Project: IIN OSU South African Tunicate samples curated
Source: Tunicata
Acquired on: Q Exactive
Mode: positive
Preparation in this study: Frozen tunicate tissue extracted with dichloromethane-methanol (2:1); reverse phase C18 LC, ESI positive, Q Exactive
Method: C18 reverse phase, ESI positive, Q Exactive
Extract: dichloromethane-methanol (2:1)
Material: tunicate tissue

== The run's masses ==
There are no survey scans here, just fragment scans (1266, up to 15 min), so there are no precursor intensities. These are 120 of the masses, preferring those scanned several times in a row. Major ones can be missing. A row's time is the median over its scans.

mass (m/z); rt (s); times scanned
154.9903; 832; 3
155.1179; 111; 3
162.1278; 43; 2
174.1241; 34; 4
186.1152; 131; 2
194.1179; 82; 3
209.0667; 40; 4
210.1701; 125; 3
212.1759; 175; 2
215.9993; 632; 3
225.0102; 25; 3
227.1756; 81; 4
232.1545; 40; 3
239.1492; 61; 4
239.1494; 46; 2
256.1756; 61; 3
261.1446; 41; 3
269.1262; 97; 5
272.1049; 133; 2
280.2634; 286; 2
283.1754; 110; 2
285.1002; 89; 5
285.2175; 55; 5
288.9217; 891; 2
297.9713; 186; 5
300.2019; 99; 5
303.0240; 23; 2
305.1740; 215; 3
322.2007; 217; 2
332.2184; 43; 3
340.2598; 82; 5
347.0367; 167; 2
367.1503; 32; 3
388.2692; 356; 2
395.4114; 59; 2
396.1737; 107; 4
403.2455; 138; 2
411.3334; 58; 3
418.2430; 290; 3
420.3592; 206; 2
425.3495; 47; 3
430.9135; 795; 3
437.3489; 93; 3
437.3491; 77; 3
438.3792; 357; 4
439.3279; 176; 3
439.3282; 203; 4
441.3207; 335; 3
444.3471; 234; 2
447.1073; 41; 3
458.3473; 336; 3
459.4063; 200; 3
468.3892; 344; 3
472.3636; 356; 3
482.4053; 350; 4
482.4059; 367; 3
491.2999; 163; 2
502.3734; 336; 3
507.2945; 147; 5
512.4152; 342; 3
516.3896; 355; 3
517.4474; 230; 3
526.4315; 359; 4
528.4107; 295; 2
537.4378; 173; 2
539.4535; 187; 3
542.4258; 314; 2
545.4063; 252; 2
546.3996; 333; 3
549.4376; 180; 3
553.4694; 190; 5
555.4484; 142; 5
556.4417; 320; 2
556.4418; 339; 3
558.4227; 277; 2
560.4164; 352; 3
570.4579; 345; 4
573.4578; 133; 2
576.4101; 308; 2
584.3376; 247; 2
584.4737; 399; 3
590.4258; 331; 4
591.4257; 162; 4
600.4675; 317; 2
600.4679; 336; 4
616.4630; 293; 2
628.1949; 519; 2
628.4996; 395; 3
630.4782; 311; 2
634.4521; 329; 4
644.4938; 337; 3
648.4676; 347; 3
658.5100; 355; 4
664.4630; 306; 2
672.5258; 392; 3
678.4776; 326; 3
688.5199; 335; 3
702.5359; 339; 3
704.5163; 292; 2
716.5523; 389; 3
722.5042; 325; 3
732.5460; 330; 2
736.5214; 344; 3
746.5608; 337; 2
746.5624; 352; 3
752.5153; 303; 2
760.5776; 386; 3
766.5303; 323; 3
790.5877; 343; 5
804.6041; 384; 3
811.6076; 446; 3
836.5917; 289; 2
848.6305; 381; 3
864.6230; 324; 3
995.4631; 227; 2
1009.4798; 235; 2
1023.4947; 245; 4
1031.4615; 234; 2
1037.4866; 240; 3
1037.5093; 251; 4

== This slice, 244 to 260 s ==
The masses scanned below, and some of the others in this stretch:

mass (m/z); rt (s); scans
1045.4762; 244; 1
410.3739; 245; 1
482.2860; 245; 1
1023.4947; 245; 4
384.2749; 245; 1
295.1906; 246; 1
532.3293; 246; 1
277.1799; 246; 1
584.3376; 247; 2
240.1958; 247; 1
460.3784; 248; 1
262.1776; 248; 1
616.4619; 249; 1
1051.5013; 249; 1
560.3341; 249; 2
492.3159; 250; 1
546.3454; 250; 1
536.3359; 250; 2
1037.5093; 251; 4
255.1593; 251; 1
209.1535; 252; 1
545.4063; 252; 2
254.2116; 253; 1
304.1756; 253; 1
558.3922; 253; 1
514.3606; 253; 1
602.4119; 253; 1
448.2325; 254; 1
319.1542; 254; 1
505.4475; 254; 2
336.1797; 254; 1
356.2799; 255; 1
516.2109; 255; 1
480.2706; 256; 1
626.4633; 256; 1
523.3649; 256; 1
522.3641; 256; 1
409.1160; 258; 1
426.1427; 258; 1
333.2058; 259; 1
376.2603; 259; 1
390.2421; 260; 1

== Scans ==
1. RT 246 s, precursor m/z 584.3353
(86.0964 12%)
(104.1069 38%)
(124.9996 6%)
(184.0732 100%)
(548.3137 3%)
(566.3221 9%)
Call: Tentatively the lipid LPC 22:6;O (C30H50NO8P, [M+H]+). Confidence 0.58.
Peak assignments:
  86.0964 = C5H12N+
  104.1069 = C5H14NO+
  124.9996 = C2H6O4P+
  184.0732 = C5H15NO4P+
  566.3221 = C30H49NO7P+ (H2O lost)

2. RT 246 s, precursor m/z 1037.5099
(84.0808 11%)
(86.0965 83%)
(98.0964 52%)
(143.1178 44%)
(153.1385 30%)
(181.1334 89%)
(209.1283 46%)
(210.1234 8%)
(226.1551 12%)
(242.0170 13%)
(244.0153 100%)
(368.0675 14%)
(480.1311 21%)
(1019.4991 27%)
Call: Neutral losses: H2O to 1019.4991. By mass alone: 153.1385 C9H17N2+, 98.0964 C6H12N+, 86.0965 C5H12N+, 84.0808 C5H10N+. Commonly read as 86.0965 (leucine or isoleucine immonium), though other structures fit. No formula scored well. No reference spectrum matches.

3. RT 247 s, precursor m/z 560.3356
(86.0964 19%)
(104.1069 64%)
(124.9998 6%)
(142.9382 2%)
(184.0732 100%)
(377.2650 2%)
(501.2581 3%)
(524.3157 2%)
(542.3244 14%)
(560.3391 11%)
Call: Ion formula probably C28H51NO8P+. This spectrum alone may not be enough to confirm it. Confidence 0.53.
Peak assignments:
  86.0964 = C5H12N+
  104.1069 = C5H14NO+
  124.9998 = C2H6O4P+
  184.0732 = C5H15NO4P+
  542.3244 = C28H49NO7P+ (H2O lost)
  560.3391 = C28H51NO8P+ precursor

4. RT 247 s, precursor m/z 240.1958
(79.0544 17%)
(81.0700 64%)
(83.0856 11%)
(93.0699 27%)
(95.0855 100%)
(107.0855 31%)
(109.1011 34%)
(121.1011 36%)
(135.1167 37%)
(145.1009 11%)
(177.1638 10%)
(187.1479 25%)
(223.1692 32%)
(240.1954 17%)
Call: Composition C14H26NO2+; not identified further. Confidence 0.99.
Peak assignments:
  79.0544 = C6H7+ (C8H19NO2 lost)
  81.0700 = C6H9+ (C8H17NO2 lost)
  83.0856 = C6H11+ (C8H15NO2 lost)
  93.0699 = C7H9+ (C7H17NO2 lost)
  95.0855 = C7H11+ (C7H15NO2 lost)
  107.0855 = C8H11+ (C6H15NO2 lost)
  109.1011 = C8H13+ (C6H13NO2 lost)
  121.1011 = C9H13+ (C5H13NO2 lost)
  135.1167 = C10H15+ (C4H11NO2 lost)
  145.1009 = C11H13+
  177.1638 = C13H21+ (CH5NO2 lost)
  187.1479 = C14H19+ (2 H2O + NH3 lost)
  223.1692 = C14H23O2+ (NH3 lost)
  240.1954 = C14H26NO2+ precursor

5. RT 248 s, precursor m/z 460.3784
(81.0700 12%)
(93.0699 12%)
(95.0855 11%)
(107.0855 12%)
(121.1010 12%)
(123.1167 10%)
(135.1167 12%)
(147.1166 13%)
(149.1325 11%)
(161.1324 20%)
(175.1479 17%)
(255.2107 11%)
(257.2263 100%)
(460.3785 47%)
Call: Ion formula probably C29H50NO3+. Confidence 0.78.
Peak assignments:
  81.0700 = C6H9+
  93.0699 = C7H9+
  95.0855 = C7H11+
  107.0855 = C8H11+
  121.1010 = C9H13+
  123.1167 = C9H15+
  135.1167 = C10H15+
  147.1166 = C11H15+
  149.1325 = C11H17+
  161.1324 = C12H17+
  175.1479 = C13H19+
  255.2107 = C19H27+
  257.2263 = C19H29+
  460.3785 = C29H50NO3+ precursor

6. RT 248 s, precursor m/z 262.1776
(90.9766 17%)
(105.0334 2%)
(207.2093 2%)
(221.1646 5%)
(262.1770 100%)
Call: Composition C14H25NNaO2+; not identified further. Another ion of the same compound would help confirm this.

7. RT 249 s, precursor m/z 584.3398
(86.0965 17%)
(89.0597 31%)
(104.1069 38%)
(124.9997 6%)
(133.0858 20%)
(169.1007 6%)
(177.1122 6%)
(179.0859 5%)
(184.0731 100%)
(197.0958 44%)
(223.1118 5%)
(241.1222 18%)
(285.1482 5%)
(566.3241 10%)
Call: By mass alone: 169.1007 C13H13+, 104.1069 C5H14NO+, 89.0597 C4H9O2+, 86.0965 C5H12N+. Commonly read as 104.1069 (choline), 89.0597 (polyethylene glycol unit), though other structures fit. No formula scored well. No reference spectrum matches.

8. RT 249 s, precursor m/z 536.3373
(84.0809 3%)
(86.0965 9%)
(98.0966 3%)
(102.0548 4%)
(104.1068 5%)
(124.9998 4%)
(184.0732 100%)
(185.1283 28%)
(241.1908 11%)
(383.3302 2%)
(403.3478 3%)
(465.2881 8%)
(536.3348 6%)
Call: Ion C26H51NO8P+, likely [M+H]+ of C26H50NO8P; structure open. Confidence 0.83. Likely class: Glycerophospholipids.
Peak assignments:
  86.0965 = C5H12N+
  104.1068 = C5H14NO+
  184.0732 = C5H15NO4P+
  536.3348 = C26H51NO8P+ precursor

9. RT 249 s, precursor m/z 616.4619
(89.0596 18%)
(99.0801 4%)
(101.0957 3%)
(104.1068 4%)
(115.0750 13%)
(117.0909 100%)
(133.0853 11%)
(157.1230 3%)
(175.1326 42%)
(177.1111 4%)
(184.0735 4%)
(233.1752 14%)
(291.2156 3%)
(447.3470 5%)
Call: [M+NH4]+ of C30H62O11: PPG (10), CC(O)COC(C)COC(C)COC(C)COC(C)COC(C)COC(C)COC(C)COC(C)COC(C)CO, or an isomer much like it. Confidence 0.92. Likely class: Organooxygen compounds.
Ranked candidates for C30H62O11 [M+NH4]+:
  PPG (10), CC(O)COC(C)COC(C)COC(C)COC(C)COC(C)COC(C)COC(C)COC(C)COC(C)CO: 0.46
  CC(O)COC(C)COC(C)COC(C)COC(C)COCC(C)OCC(C)OCC(C)OCC(C)OCC(C)O: 0.10
  other: 0.44
Peak assignments:
  89.0596 = C4H9O2+
  115.0750 = C6H11O2+
  117.0909 = C6H13O2+
  133.0853 = C6H13O3+
  175.1326 = C9H19O3+
  233.1752 = C12H25O4+

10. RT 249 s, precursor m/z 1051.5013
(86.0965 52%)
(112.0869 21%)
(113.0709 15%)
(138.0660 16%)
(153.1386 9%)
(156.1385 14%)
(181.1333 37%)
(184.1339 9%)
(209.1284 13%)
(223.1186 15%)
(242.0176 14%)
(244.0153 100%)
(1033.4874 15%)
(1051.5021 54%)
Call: Neutral losses: H2O to 1033.4874. By mass alone: 156.1385 C9H18NO+, 153.1386 C9H17N2+, 113.0709 C5H9N2O+, 86.0965 C5H12N+. Commonly read as 86.0965 (leucine or isoleucine immonium), though other structures fit. No formula scored well. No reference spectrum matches.

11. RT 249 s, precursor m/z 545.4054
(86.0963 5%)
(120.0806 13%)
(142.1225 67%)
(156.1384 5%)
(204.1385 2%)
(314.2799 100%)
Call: Ion formula probably C31H53N4O4+. Confidence 0.51.
Ranked candidates for C31H52N4O4 [M+H]+:
  CC1CN(C(C)CO)C(=O)Cc2cc(NC(=O)CCCCN(C)C)ccc2OC1CN(C)CC1CCCCC1 (in silico): 0.13
  other: 0.87
Peak assignments:
  86.0963 = C5H12N+
  120.0806 = C8H10N+
  142.1225 = C8H16NO+
  156.1384 = C9H18NO+
  314.2799 = C17H36N3O2+

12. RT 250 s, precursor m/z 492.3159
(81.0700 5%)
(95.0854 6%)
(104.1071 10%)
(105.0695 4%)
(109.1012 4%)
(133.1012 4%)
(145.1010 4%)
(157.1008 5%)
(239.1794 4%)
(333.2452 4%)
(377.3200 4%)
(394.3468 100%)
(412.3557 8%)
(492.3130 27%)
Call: Ion formula probably C28H46NO4S+. Confidence 0.82.
Peak assignments:
  81.0700 = C6H9+
  95.0854 = C7H11+
  104.1071 = C5H14NO+
  157.1008 = C12H13+
  394.3468 = C28H44N+ (H2O4S lost)
  412.3557 = C28H46NO+ (SO3 lost)
  492.3130 = C28H46NO4S+ precursor

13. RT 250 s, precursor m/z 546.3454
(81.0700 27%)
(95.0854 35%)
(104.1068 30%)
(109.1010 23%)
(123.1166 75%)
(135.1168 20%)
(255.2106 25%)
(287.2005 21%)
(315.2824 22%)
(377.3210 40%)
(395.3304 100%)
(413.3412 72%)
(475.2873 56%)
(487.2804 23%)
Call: Composition C28H52NO7S+; not identified further. Confidence 1.00. Likely class: Steroids and steroid derivatives.
Peak assignments:
  81.0700 = C6H9+
  95.0854 = C7H11+
  109.1010 = C8H13+
  123.1166 = C9H15+
  135.1168 = C10H15+
  255.2106 = C19H27+
  287.2005 = C19H27O2+
  475.2873 = C28H43O4S+

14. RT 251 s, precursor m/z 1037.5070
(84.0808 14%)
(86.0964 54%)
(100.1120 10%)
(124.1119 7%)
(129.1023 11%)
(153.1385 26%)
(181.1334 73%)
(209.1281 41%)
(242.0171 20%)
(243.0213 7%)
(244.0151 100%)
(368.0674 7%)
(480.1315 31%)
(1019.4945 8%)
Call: By mass alone: 153.1385 C9H17N2+, 124.1119 C8H14N+, 100.1120 C6H14N+, 86.0964 C5H12N+, 84.0808 C5H10N+. Commonly read as 86.0964 (leucine or isoleucine immonium), though other structures fit. No formula scored well. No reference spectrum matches.

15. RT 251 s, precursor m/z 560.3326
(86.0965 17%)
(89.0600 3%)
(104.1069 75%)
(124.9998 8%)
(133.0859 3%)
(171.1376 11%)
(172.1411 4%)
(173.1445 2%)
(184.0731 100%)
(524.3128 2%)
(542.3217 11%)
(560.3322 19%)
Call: Ion C28H51NO8P+, likely [M+H]+ of C28H50NO8P; structure open. Confidence 0.96. Likely class: Glycerophospholipids.
Peak assignments:
  86.0965 = C5H12N+
  104.1069 = C5H14NO+
  124.9998 = C2H6O4P+
  171.1376 = C10H19O2+
  184.0731 = C5H15NO4P+
  542.3217 = C28H49NO7P+ (H2O lost)
  560.3322 = C28H51NO8P+ precursor

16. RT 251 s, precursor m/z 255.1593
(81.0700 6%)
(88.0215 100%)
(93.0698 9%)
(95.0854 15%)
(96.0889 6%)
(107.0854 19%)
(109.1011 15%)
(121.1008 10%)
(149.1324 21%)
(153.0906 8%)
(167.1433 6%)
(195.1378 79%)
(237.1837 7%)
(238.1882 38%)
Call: Ion formula probably C14H23O4+. Confidence 0.59.
Peak assignments:
  81.0700 = C6H9+ (C8H14O4 lost)
  93.0698 = C7H9+ (C7H14O4 lost)
  95.0854 = C7H11+ (C7H12O4 lost)
  107.0854 = C8H11+ (C6H12O4 lost)
  109.1011 = C8H13+ (C6H10O4 lost)
  121.1008 = C9H13+ (C5H10O4 lost)
  149.1324 = C11H17+ (C3H6O4 lost)
  153.0906 = C9H13O2+ (C5H10O2 lost)
  167.1433 = C11H19O+ (C3H4O3 lost)
  195.1378 = C12H19O2+ (C2H4O2 lost)

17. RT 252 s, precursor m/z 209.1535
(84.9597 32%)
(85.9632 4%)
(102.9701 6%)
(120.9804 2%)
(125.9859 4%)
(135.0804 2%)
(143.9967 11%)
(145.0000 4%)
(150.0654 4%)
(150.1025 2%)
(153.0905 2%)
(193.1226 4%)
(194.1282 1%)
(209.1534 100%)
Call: Ion formula probably C13H21O2+. This spectrum alone may not be enough to confirm it.

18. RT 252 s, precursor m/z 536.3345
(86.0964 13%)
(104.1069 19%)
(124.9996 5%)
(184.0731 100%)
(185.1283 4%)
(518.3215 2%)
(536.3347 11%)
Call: Tentatively the lipid LPC 18:2;O (C26H50NO8P, [M+H]+). Confidence 0.94.
Peak assignments:
  86.0964 = C5H12N+
  104.1069 = C5H14NO+
  124.9996 = C2H6O4P+
  184.0731 = C5H15NO4P+
  536.3347 = C26H51NO8P+ precursor

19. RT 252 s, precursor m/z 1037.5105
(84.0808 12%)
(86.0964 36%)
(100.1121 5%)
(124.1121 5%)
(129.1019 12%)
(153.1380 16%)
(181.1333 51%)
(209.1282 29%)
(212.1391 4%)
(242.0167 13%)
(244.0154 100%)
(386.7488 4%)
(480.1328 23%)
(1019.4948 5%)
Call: By mass alone: 153.1380 C9H17N2+, 100.1121 C6H14N+, 86.0964 C5H12N+, 84.0808 C5H10N+. Commonly read as 86.0964 (leucine or isoleucine immonium), though other structures fit. No formula scored well. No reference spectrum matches.

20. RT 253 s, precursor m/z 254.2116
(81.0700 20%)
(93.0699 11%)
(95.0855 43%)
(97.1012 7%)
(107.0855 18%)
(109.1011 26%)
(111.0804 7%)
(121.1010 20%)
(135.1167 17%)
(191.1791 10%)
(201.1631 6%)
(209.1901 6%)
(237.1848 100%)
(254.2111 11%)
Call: Composition C15H28NO2+; not identified further. Confidence 1.00.
Peak assignments:
  81.0700 = C6H9+ (C9H19NO2 lost)
  93.0699 = C7H9+ (C8H19NO2 lost)
  95.0855 = C7H11+ (C8H17NO2 lost)
  97.1012 = C7H13+ (C8H15NO2 lost)
  107.0855 = C8H11+ (C7H17NO2 lost)
  109.1011 = C8H13+ (C7H15NO2 lost)
  111.0804 = C7H11O+ (C8H17NO lost)
  121.1010 = C9H13+ (C6H15NO2 lost)
  135.1167 = C10H15+ (C5H13NO2 lost)
  191.1791 = C14H23+ (CH5NO2 lost)
  201.1631 = C15H21+ (2 H2O + NH3 lost)
  209.1901 = C14H25O+ (CH3NO lost)
  237.1848 = C15H25O2+ (NH3 lost)
  254.2111 = C15H28NO2+ precursor

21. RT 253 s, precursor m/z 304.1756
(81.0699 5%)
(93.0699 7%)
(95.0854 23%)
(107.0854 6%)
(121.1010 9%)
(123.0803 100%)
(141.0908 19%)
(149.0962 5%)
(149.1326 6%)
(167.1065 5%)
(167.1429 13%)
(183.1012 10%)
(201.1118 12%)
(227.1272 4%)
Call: Composition C14H26NO6+; not identified further. Confidence 0.90.
Peak assignments:
  81.0699 = C6H9+
  93.0699 = C7H9+
  95.0854 = C7H11+
  107.0854 = C8H11+ (C6H15NO6 lost)
  121.1010 = C9H13+ (C5H13NO6 lost)
  123.0803 = C8H11O+ (C6H15NO5 lost)
  141.0908 = C8H13O2+ (C6H13NO4 lost)
  149.0962 = C10H13O+
  149.1326 = C11H17+ (C3H9NO6 lost)
  167.1065 = C10H15O2+ (C4H11NO4 lost)
  167.1429 = C11H19O+ (C3H7NO5 lost)
  183.1012 = C10H15O3+ (C4H11NO3 lost)
  201.1118 = C10H17O4+ (C4H9NO2 lost)

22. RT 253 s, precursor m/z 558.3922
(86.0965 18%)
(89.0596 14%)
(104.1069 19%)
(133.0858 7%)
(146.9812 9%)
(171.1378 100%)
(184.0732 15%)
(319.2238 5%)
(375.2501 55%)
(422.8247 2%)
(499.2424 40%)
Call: By mass alone: 104.1069 C5H14NO+, 89.0596 C4H9O2+, 86.0965 C5H12N+. Commonly read as 104.1069 (choline), though other structures fit. No formula scored well. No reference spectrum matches.

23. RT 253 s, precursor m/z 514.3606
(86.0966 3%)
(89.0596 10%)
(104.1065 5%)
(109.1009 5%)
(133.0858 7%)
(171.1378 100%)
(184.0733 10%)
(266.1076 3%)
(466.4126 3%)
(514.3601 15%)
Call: [M+NH4]+ of C24H48O10; best candidate, uncertain: CCCCCCCC(=O)OCCOCCOCCOCCOCCOCCOCCOCCO. Confidence 0.68.
Ranked candidates for C24H48O10 [M+NH4]+:
  CCCCCCCC(=O)OCCOCCOCCOCCOCCOCCOCCOCCO: 0.68
  other: 0.32
Peak assignments:
  89.0596 = C4H9O2+
  109.1009 = C8H13+
  133.0858 = C6H13O3+
  171.1378 = C10H19O2+
  514.3601 = C24H52NO10+ precursor

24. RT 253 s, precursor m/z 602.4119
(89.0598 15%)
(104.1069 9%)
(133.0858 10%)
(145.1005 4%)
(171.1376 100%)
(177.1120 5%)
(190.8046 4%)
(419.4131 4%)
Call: By mass alone: 104.1069 C5H14NO+, 89.0598 C4H9O2+. Commonly read as 89.0598 (polyethylene glycol unit), though other structures fit. No formula scored well. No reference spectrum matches.

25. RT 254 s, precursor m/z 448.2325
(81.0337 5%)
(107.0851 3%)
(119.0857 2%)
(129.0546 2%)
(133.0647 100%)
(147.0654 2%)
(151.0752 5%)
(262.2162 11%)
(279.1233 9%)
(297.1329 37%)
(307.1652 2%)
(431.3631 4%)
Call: Ion C24H34NO7+, likely [M+NH4]+ of C24H30O7; structure open. Confidence 0.88. Likely class: Benzene and substituted derivatives.
Peak assignments:
  81.0337 = C5H5O+
  133.0647 = C9H9O+
  151.0752 = C9H11O2+
  262.2162 = C17H28NO+ (C7H6O6 lost)
  279.1233 = C15H19O5+ (C9H15NO2 lost)
  297.1329 = C15H21O6+ (C9H13NO lost)

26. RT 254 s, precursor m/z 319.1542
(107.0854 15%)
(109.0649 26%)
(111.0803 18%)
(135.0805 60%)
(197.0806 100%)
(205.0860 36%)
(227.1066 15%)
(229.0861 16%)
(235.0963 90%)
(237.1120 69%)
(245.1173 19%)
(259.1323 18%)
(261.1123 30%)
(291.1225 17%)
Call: Ion C18H23O5+, likely [M+H]+ of C18H22O5; structure open. Confidence 0.75.
Peak assignments:
  107.0854 = C8H11+
  109.0649 = C7H9O+
  111.0803 = C7H11O+
  135.0805 = C9H11O+ (C9H12O4 lost)
  197.0806 = C10H13O4+ (C8H10O lost)
  205.0860 = C12H13O3+ (C6H10O2 lost)
  227.1066 = C15H15O2+ (C3H8O3 lost)
  229.0861 = C14H13O3+ (C4H10O2 lost)
  235.0963 = C13H15O4+ (C5H8O lost)
  237.1120 = C13H17O4+ (C5H6O lost)
  245.1173 = C15H17O3+ (C3H6O2 lost)
  259.1323 = C16H19O3+ (C2H4O2 lost)
  261.1123 = C15H17O4+ (C3H6O lost)
  291.1225 = C16H19O5+ (C2H4 lost)

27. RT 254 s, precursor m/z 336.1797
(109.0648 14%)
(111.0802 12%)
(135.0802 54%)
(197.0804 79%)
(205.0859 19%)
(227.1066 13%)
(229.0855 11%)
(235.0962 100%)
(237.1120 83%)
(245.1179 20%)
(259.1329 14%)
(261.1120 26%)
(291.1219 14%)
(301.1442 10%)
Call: Comes out with scan 26, and together they fit one molecule, C18H22O5, as [M+H]+ there and [M+NH4]+ here. The ion is then C18H26NO5+.
Ranked candidates for C18H22O5 [M+NH4]+:
  COc1c(O)c(C)c2c(c1OC)OC(C)(CC=CC(C)=O)C=C2 (in silico): 0.11
  other: 0.89
Peak assignments:
  109.0648 = C7H9O+
  111.0802 = C7H11O+
  135.0802 = C9H11O+
  197.0804 = C10H13O4+ (C8H13NO lost)
  205.0859 = C12H13O3+ (C6H13NO2 lost)
  227.1066 = C15H15O2+
  235.0962 = C13H15O4+ (C5H11NO lost)
  237.1120 = C13H17O4+ (C5H9NO lost)
  245.1179 = C15H17O3+ (C3H9NO2 lost)
  259.1329 = C16H19O3+ (C2H7NO2 lost)
  261.1120 = C15H17O4+ (C3H9NO lost)
  291.1219 = C16H19O5+ (C2H7N lost)
  301.1442 = C18H21O4+ (H2O + NH3 lost)

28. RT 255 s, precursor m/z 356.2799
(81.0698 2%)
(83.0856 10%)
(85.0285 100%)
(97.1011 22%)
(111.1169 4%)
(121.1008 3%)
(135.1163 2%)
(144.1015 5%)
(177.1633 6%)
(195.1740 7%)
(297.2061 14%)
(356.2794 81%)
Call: Level 3: CAR 13:1 | C20H37NO4 | [M+H]+.
Peak assignments:
  83.0856 = C6H11+
  85.0285 = C4H5O2+
  97.1011 = C7H13+
  111.1169 = C8H15+
  144.1015 = C7H14NO2+
  177.1633 = C13H21+ (C7H17NO4 lost)
  195.1740 = C13H23O+ (C7H15NO3 lost)
  297.2061 = C17H29O4+ (C3H9N lost)
  356.2794 = C20H38NO4+ precursor

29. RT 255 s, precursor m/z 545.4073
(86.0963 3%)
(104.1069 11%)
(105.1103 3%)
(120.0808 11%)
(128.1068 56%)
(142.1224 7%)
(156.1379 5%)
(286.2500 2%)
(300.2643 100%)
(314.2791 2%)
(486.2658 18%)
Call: By mass alone: 120.0808 C8H10N+, 104.1069 C5H14NO+. No formula scored well. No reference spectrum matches.

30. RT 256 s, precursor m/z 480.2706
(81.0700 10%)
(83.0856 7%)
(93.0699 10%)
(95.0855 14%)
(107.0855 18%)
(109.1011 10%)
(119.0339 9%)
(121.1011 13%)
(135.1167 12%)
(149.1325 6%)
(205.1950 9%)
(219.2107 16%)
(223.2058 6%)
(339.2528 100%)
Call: Composition C22H43NO8P+; not identified further. Confidence 0.99.
Peak assignments:
  81.0700 = C6H9+
  83.0856 = C6H11+
  93.0699 = C7H9+
  95.0855 = C7H11+
  107.0855 = C8H11+
  109.1011 = C8H13+
  119.0339 = C4H7O4+
  121.1011 = C9H13+
  135.1167 = C10H15+
  149.1325 = C11H17+
  205.1950 = C15H25+
  219.2107 = C16H27+
  223.2058 = C15H27O+
  339.2528 = C20H35O4+ (C2H8NO4P lost)

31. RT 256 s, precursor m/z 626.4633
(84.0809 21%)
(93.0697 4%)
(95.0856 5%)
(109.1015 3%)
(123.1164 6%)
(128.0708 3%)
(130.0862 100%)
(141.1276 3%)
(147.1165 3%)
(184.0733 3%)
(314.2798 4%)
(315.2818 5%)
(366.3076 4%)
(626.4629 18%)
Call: Candidate ion formulas, none certain: C35H64NO8+, score 0.56. Under C35H64NO8+: assigned ions: 130.0862 C6H12NO2+, 123.1164 C9H15+, 95.0856 C7H11+, 84.0809 C5H10N+. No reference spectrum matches.

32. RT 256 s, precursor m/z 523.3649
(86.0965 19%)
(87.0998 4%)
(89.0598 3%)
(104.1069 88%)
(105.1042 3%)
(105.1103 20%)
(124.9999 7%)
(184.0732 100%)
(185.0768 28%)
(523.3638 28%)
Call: By mass alone: 104.1069 C5H14NO+, 86.0965 C5H12N+. Commonly read as 104.1069 (choline), though other structures fit. No formula scored well. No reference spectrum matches.

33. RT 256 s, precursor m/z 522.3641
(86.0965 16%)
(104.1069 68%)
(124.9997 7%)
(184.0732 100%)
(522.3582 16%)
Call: By mass alone: 104.1069 C5H14NO+, 86.0965 C5H12N+. Commonly read as 104.1069 (choline), though other structures fit. No formula scored well. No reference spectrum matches.

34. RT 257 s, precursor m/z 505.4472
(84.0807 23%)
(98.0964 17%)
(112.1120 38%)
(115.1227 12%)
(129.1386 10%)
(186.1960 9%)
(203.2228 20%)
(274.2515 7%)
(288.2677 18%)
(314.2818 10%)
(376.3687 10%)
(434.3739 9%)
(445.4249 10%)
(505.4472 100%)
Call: Ion C30H57N4O2+, likely [M+H]+ of C30H56N4O2; structure open. Confidence 0.75.
Peak assignments:
  84.0807 = C5H10N+
  98.0964 = C6H12N+
  112.1120 = C7H14N+
  115.1227 = C6H15N2+
  129.1386 = C7H17N2+
  186.1960 = C10H24N3+
  203.2228 = C10H27N4+
  274.2515 = C19H32N+
  288.2677 = C20H34N+
  314.2818 = C17H36N3O2+ (C13H21N lost)
  376.3687 = C24H46N3+ (C6H11NO2 lost)
  434.3739 = C26H48N3O2+ (C4H9N lost)
  445.4249 = C28H53N4+ (C2H4O2 lost)
  505.4472 = C30H57N4O2+ precursor

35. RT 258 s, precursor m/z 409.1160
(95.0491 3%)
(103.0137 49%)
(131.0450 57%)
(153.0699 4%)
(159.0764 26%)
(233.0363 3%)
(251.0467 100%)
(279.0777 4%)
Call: By mass alone: 159.0764 C6H11N2O3+. Candidate ion formulas, none certain: C19H22ClN2O6+, score 0.13. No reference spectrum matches.

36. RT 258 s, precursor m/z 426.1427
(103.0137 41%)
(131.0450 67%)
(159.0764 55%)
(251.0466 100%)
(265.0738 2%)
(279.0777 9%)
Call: By mass alone: 159.0764 C6H11N2O3+. Candidate ion formulas, none certain: C19H25ClN3O6+, score 0.14; C23H21N3NaO4+, score 0.08. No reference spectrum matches.

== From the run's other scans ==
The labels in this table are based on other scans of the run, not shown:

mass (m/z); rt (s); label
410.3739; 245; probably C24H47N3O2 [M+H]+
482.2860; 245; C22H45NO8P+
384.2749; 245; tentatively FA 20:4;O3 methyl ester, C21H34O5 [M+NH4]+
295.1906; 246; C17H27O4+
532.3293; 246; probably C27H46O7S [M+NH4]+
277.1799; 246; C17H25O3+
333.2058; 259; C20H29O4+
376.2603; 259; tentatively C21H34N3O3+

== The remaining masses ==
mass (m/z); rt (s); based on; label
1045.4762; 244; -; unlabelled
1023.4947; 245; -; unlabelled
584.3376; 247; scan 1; tentatively LPC 22:6;O, C30H50NO8P [M+H]+
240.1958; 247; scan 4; C14H26NO2+
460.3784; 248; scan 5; tentatively C29H50NO3+
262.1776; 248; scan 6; probably C14H25NNaO2+
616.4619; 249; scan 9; PPG (10) or an isomer, C30H62O11 [M+NH4]+, usually a lab contaminant
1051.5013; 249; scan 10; unlabelled
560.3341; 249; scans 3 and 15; probably C28H50NO8P [M+H]+
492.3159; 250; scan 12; tentatively C28H46NO4S+
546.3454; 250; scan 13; C28H52NO7S+
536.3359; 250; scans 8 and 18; tentatively LPC 18:2;O, C26H50NO8P [M+H]+
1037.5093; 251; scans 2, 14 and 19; unlabelled
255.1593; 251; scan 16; tentatively C14H23O4+
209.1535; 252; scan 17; tentatively C13H21O2+
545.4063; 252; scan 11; tentatively C31H53N4O4+
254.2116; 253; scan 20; C15H28NO2+
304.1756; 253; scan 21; C14H26NO6+
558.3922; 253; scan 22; unlabelled
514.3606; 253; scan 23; tentatively CCCCCCCC(=O)OCCOCCOCCOCCOCCOCCOCCOCCO, C24H48O10 [M+NH4]+, usually a lab contaminant
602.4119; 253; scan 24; unlabelled
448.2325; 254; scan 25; probably C24H30O7 [M+NH4]+
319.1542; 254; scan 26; probably C18H22O5 [M+H]+
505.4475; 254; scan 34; probably C30H56N4O2 [M+H]+
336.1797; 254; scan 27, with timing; probably [M+NH4]+ of the molecule that gives 319.1542 (C18H22O5)
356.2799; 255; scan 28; CAR 13:1, C20H37NO4 [M+H]+
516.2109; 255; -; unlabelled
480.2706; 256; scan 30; C22H43NO8P+
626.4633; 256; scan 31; unlabelled
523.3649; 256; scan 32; unlabelled
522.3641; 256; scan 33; unlabelled
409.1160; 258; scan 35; unlabelled
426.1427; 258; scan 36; unlabelled
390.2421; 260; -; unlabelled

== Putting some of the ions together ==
- At 254 s, 2 masses probably come from one molecule, C18H22O5: 319.1542 [M+H]+ and 336.1797 [M+NH4]+.